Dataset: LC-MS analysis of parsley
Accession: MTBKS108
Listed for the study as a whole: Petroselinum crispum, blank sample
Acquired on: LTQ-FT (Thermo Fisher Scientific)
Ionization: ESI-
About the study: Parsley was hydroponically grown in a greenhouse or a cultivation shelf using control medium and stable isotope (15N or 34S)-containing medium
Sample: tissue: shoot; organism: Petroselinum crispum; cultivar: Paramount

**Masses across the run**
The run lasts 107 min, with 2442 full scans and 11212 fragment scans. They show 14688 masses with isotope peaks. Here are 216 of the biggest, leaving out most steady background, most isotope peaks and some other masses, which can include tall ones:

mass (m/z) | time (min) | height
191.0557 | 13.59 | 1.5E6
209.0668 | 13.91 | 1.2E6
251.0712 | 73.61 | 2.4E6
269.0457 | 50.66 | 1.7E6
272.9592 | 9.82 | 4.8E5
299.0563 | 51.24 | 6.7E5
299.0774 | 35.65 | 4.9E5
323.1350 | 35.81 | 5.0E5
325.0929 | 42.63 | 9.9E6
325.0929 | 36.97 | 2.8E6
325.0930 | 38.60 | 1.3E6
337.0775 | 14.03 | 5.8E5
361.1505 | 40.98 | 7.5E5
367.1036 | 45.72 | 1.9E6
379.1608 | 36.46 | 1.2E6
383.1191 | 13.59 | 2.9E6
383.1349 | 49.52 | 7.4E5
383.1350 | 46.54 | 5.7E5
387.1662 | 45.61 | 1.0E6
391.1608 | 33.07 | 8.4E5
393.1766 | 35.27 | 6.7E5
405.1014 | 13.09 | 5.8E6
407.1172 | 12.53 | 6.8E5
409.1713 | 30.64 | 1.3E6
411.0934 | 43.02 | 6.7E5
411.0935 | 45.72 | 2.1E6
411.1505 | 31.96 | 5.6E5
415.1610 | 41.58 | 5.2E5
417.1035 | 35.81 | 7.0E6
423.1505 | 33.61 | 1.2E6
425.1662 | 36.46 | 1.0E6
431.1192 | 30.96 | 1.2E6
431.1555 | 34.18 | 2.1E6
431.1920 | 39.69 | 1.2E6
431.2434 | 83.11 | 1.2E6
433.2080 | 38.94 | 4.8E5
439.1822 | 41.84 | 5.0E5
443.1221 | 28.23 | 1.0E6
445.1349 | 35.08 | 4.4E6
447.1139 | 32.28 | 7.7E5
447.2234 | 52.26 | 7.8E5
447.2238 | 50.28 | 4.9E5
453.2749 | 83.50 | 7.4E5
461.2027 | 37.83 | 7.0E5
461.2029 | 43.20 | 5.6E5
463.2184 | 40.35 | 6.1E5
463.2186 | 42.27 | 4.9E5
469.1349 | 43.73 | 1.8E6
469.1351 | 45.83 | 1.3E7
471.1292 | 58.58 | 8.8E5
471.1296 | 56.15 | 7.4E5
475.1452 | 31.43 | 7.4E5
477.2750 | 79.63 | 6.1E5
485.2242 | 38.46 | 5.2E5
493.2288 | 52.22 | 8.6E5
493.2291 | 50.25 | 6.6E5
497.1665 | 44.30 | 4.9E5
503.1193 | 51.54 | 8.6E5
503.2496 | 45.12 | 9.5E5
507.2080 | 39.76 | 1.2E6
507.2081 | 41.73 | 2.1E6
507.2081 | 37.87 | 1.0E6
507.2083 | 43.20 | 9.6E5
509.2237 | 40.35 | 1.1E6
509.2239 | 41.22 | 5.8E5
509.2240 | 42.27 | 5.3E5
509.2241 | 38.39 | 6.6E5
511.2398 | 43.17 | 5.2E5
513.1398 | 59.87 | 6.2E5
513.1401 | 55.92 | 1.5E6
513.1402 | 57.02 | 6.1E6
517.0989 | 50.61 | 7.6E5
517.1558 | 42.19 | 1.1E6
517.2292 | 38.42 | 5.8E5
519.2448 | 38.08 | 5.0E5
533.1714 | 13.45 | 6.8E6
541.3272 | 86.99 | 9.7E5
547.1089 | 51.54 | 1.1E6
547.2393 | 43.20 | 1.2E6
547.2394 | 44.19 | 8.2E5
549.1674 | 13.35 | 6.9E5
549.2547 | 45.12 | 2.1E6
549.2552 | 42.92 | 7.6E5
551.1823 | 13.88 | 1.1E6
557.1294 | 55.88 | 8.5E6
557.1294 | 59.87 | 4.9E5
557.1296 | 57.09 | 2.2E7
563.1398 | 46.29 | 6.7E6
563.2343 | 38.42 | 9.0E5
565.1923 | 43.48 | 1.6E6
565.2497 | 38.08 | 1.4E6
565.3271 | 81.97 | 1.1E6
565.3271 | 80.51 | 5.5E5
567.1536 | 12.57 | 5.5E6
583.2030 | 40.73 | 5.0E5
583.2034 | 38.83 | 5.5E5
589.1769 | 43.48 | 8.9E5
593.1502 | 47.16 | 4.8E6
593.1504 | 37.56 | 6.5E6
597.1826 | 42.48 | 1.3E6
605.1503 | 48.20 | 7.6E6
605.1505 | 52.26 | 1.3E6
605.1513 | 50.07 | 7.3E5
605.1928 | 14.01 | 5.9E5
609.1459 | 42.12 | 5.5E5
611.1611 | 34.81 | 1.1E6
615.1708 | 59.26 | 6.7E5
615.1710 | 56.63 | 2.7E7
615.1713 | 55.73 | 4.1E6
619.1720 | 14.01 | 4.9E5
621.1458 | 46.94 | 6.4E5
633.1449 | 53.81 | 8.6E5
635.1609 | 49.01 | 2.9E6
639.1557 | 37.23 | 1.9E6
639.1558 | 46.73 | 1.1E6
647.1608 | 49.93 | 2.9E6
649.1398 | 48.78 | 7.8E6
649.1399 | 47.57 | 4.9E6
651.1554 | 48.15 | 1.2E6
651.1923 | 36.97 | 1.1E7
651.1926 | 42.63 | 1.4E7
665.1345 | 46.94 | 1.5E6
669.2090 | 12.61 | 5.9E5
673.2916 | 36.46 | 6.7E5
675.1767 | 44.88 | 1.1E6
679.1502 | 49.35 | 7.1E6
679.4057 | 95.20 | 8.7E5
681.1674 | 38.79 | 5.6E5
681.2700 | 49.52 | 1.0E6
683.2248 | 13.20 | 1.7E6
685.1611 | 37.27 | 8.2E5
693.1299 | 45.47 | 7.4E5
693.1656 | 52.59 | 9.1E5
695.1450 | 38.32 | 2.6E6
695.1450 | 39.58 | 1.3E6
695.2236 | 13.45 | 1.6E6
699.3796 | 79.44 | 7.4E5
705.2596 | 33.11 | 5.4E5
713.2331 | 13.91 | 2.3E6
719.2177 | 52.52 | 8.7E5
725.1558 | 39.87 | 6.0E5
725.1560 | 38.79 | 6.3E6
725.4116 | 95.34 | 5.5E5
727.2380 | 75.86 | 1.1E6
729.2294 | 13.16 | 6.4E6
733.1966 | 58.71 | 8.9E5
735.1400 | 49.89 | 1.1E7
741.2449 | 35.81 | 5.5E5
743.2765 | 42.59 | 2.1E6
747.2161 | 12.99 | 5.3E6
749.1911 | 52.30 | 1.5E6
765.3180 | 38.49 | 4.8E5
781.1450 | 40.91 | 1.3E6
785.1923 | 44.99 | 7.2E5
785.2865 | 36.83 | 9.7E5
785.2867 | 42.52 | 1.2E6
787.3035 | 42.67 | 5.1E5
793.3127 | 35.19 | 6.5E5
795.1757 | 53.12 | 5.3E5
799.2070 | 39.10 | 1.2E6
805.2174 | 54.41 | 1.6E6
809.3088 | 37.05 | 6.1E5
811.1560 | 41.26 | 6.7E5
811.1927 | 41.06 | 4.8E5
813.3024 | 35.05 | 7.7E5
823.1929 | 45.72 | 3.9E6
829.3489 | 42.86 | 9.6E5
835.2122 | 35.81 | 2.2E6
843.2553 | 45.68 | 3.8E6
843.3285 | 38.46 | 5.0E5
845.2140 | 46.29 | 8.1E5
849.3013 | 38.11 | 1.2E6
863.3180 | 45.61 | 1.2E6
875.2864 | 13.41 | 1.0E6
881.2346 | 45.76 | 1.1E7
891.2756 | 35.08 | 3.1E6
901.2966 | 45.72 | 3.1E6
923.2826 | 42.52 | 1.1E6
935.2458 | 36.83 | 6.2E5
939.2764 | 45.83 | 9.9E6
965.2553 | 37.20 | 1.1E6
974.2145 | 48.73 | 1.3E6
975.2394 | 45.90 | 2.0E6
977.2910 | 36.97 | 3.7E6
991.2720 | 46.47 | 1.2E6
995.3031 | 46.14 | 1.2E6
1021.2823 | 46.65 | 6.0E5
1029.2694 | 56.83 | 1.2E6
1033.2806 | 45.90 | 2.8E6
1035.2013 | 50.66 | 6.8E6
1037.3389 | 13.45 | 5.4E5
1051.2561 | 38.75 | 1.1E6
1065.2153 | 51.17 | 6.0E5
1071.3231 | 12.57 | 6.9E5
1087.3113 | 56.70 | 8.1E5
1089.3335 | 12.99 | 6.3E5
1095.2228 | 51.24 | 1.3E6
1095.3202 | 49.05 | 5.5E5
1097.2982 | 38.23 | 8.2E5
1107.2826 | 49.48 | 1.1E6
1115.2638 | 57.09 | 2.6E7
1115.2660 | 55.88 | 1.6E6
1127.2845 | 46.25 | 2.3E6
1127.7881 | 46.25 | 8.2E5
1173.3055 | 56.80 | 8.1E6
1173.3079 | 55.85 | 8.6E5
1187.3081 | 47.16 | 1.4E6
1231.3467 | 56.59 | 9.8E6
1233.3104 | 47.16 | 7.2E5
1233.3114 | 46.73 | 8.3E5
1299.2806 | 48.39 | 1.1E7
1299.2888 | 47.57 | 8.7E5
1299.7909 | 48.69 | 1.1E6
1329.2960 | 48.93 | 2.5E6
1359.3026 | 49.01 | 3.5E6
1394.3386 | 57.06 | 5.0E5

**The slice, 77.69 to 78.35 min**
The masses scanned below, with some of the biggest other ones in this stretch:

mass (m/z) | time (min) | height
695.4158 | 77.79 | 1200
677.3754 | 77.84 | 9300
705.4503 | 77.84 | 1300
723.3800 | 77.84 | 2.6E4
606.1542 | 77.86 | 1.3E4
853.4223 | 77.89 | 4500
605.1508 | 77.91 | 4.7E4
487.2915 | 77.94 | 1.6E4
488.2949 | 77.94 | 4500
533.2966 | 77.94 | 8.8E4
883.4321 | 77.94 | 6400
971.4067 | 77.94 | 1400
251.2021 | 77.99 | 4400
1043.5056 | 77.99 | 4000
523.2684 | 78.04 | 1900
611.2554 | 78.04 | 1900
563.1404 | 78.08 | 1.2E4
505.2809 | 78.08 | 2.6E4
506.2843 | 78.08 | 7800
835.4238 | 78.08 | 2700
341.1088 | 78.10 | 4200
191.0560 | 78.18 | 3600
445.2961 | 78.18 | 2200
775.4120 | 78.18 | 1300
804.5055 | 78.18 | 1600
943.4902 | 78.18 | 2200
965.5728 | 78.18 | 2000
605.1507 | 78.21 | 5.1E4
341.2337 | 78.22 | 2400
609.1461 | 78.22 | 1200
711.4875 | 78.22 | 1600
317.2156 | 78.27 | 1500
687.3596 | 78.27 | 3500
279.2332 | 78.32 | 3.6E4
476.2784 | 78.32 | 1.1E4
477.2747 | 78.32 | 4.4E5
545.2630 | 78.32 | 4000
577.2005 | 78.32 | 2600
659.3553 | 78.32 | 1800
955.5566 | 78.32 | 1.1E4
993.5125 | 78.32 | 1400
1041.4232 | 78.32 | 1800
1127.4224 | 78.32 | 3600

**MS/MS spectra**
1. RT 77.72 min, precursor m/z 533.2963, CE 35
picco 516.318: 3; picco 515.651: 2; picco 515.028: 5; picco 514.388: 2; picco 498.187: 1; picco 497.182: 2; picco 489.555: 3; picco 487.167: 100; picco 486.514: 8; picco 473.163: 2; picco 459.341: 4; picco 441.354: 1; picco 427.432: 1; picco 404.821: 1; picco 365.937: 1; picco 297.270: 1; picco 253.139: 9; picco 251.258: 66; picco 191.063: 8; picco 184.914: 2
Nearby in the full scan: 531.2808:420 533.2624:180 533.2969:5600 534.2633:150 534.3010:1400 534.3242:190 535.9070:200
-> Tentative composition C26H45O11-. Another ion of the same compound would help confirm this. Much of the strong signal is not assigned to this ion.

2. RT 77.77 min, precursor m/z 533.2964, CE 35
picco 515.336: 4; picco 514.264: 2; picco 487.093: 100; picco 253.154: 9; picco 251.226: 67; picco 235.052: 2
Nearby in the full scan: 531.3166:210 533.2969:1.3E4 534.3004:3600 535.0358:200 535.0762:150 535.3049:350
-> Tentative composition C26H45O11-. Another ion of the same compound would help confirm this. Much of the strong signal is not assigned to this ion.

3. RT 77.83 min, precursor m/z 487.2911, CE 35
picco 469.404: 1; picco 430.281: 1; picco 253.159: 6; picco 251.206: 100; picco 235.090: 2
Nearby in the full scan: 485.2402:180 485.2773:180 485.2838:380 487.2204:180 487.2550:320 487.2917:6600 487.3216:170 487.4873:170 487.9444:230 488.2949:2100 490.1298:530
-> Elutes with scan 1, and together they fit one molecule, C25H44O9, as [M+HCOO]- there and [M-H]- here. The ion is then C25H43O9-.

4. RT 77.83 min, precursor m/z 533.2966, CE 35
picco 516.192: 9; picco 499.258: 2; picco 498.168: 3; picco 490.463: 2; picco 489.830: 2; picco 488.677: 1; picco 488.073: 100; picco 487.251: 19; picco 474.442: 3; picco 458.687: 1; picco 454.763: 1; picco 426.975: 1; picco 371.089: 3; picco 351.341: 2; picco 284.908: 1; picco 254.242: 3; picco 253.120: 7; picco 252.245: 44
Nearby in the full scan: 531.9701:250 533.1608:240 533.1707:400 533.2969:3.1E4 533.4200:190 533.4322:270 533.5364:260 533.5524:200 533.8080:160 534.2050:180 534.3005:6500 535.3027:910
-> Tentative composition C26H45O11-. Another ion of the same compound would help confirm this. Much of the strong signal is not assigned to this ion.

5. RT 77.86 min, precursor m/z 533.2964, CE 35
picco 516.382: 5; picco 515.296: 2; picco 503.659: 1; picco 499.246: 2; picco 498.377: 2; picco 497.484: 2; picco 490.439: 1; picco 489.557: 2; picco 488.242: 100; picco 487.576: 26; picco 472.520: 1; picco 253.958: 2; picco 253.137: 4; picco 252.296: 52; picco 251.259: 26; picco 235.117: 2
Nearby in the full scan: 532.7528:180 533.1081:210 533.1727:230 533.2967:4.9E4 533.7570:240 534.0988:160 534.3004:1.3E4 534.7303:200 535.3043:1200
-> Tentative composition C26H45O11-. Another ion of the same compound would help confirm this. Much of the strong signal is not assigned to this ion.

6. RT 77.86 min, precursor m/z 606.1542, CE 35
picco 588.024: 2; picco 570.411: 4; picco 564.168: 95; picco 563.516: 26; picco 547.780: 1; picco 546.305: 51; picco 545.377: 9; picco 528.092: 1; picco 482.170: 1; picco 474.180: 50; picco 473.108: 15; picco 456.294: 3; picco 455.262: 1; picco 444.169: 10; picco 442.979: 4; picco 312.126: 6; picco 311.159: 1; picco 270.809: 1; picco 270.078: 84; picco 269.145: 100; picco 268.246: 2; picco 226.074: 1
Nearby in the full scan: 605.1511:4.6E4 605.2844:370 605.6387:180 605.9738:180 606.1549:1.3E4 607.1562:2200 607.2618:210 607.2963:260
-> Tentative composition C28H29O15-. The selected precursor is its M+1 isotope peak.

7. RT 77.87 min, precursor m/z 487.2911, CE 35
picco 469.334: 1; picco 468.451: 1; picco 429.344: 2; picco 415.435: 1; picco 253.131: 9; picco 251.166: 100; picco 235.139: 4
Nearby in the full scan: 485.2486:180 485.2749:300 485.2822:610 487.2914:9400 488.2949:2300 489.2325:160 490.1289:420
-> Appears at about the same time as scan 1, and the two masses fit one molecule, C25H44O9, as [M+HCOO]- there and [M-H]- here. So this ion is probably C25H43O9-.
Peaks: 251.166 C15H23O3-

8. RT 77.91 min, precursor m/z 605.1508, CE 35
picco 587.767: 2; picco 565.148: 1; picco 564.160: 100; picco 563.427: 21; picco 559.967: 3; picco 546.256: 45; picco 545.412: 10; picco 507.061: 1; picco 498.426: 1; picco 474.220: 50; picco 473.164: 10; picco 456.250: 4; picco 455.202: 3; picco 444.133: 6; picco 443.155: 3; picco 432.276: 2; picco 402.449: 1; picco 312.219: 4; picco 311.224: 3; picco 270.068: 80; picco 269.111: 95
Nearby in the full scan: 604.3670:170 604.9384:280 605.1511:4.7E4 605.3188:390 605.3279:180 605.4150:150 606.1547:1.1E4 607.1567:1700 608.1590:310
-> Tentative composition C28H29O15-. This scan alone may not settle the call. Much of the strong signal is not assigned to this ion.

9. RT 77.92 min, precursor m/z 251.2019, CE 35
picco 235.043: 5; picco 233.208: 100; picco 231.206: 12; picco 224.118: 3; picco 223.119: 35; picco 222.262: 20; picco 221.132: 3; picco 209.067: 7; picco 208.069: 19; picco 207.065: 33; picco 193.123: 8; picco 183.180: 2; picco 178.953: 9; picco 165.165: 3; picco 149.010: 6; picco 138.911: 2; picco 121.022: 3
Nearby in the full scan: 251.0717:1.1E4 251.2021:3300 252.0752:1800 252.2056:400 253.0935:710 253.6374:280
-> Tentative composition C16H27O2-. Another ion of the same compound would help confirm this. The spectrum may be mixed.

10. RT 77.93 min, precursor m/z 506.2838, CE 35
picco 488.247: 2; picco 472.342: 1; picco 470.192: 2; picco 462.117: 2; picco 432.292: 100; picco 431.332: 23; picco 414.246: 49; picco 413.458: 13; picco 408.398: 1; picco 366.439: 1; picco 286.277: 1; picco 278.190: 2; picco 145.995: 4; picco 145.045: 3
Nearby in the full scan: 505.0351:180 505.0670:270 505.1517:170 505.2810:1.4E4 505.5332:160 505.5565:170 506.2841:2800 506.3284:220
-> Tentative composition C28H41O8-. The selected precursor is its M+1 isotope peak.

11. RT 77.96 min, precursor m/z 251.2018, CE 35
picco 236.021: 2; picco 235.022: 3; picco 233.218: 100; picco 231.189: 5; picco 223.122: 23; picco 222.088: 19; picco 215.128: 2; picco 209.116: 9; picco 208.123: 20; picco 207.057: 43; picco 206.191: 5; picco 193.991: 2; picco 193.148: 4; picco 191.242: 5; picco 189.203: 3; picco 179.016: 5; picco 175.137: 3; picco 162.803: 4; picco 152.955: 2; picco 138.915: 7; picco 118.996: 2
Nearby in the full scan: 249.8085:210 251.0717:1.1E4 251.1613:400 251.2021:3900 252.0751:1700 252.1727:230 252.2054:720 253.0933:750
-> Tentative composition C16H27O2-. Possibly formed in the source. The spectrum may be mixed.

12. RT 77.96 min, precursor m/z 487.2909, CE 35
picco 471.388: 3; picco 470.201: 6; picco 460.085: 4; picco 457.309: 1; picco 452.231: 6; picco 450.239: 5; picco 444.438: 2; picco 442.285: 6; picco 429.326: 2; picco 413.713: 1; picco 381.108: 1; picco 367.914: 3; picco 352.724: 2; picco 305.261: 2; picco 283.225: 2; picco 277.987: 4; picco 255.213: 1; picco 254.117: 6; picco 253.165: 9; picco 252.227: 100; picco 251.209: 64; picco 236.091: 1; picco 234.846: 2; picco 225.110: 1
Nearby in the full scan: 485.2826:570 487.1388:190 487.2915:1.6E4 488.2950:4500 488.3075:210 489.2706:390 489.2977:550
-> This mass peaks at the same time as that of scan 1, and the two masses fit one molecule, C25H44O9, as [M+HCOO]- there and [M-H]- here. So this ion is probably C25H43O9-.

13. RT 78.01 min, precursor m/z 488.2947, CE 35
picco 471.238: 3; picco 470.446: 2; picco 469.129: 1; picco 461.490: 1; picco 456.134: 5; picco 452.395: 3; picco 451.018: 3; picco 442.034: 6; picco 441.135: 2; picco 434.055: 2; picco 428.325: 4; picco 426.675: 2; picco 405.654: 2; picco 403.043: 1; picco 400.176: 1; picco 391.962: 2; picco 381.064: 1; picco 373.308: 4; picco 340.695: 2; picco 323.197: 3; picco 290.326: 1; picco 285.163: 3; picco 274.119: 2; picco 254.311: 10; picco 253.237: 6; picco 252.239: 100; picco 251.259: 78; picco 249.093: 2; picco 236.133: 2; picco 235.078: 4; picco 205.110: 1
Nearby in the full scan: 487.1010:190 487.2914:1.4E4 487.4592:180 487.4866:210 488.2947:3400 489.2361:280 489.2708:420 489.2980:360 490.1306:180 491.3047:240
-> Tentative composition C25H43O9-. The selected precursor is its M+1 isotope peak.

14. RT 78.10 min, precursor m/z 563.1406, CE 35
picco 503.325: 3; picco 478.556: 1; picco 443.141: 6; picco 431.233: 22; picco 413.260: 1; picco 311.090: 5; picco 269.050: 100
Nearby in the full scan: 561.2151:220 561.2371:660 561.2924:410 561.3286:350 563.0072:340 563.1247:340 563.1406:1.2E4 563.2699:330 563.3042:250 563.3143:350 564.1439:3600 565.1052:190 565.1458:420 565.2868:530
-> Tentative composition C26H27O14-. This scan alone may not settle the call.

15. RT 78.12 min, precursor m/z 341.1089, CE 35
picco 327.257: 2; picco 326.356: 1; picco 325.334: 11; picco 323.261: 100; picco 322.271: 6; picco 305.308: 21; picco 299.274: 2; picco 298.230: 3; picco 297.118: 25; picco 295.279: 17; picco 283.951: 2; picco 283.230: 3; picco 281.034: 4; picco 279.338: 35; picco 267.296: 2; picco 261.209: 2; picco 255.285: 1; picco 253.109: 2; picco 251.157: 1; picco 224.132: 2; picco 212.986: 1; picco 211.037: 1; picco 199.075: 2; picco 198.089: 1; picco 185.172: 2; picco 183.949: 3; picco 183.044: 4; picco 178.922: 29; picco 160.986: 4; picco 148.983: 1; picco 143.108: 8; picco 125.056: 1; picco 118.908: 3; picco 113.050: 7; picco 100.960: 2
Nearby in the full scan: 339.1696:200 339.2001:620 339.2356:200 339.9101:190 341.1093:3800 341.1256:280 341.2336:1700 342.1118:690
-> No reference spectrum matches. Formula: undetermined. Neutral losses: CO2 to 297.118.

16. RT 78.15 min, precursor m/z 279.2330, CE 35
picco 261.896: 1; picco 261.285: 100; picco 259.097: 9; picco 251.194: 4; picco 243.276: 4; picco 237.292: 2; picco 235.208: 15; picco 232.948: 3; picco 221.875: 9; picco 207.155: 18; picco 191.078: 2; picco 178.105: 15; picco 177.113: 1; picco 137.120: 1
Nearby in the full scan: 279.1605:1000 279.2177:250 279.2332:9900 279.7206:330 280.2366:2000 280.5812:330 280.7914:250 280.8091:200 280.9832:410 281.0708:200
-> Tentative composition C18H31O2-. Much of the strong signal is not assigned to this ion.

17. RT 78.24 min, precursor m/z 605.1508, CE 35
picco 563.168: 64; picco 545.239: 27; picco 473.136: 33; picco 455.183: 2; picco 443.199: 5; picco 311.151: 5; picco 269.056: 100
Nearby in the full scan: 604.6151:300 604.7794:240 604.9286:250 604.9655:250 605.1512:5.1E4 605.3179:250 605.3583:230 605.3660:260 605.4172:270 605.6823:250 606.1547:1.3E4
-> Tentative composition C28H29O15-. This scan alone may not settle the call. Much of the strong signal is not assigned to this ion.

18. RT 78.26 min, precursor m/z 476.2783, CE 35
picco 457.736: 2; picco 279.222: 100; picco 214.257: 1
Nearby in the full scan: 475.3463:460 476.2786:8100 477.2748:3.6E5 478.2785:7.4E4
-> Tentative composition C23H43NO7P-. This scan alone may not settle the call.

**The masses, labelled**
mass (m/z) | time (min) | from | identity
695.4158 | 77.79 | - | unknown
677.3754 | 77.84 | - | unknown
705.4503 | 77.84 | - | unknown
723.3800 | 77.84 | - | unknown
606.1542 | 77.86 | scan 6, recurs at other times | perhaps an isotope peak of C28H29O15- (perhaps background, or a peak's tail)
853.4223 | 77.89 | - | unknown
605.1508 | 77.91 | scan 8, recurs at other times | tentatively C28H29O15- (the spectrum may be mixed) (perhaps background, or a peak's tail)
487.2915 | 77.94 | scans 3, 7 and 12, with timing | probably [M-H]- of the molecule that gives 533.2966 (tentatively C25H44O9)
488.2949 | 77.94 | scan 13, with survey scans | probably an isotope peak of 487.2915
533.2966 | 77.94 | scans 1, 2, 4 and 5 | tentatively C26H45O11- (the spectrum may be mixed), which with 487.2915 and 523.2684 fits [M+HCOO]- of C25H44O9
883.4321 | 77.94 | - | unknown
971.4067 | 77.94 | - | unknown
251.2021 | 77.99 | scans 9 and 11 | tentatively C16H27O2- (the spectrum may be mixed)
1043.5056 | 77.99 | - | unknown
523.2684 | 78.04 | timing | probably [M+Cl]- of the molecule that gives 533.2966 (tentatively C25H44O9)
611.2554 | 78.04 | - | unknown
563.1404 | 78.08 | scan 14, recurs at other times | tentatively C26H27O14- (perhaps background, or a peak's tail)
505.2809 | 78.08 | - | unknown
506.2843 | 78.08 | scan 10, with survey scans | probably an isotope peak of 505.2809
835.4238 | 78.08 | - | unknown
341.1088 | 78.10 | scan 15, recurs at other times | unknown (perhaps background, or a peak's tail)
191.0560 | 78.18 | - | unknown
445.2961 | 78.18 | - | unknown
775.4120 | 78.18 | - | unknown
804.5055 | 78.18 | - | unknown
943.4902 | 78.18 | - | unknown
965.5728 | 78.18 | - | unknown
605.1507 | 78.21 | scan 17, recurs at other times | tentatively C28H29O15- (the spectrum may be mixed) (perhaps background, or a peak's tail)
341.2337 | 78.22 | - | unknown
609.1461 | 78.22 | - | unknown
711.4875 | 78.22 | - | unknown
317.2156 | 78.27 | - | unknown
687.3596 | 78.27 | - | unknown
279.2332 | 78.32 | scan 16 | tentatively C18H31O2- (the spectrum may be mixed)
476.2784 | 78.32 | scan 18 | tentatively C23H43NO7P-
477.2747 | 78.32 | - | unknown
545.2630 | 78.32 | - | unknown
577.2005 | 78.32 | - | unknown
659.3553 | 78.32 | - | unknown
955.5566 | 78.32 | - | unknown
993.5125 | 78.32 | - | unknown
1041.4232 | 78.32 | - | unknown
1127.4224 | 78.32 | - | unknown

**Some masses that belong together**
- At 77.94 min, 3 masses probably come from one molecule, C25H44O9: 533.2966 [M+HCOO]-, 487.2915 [M-H]- and 523.2684 [M+Cl]-.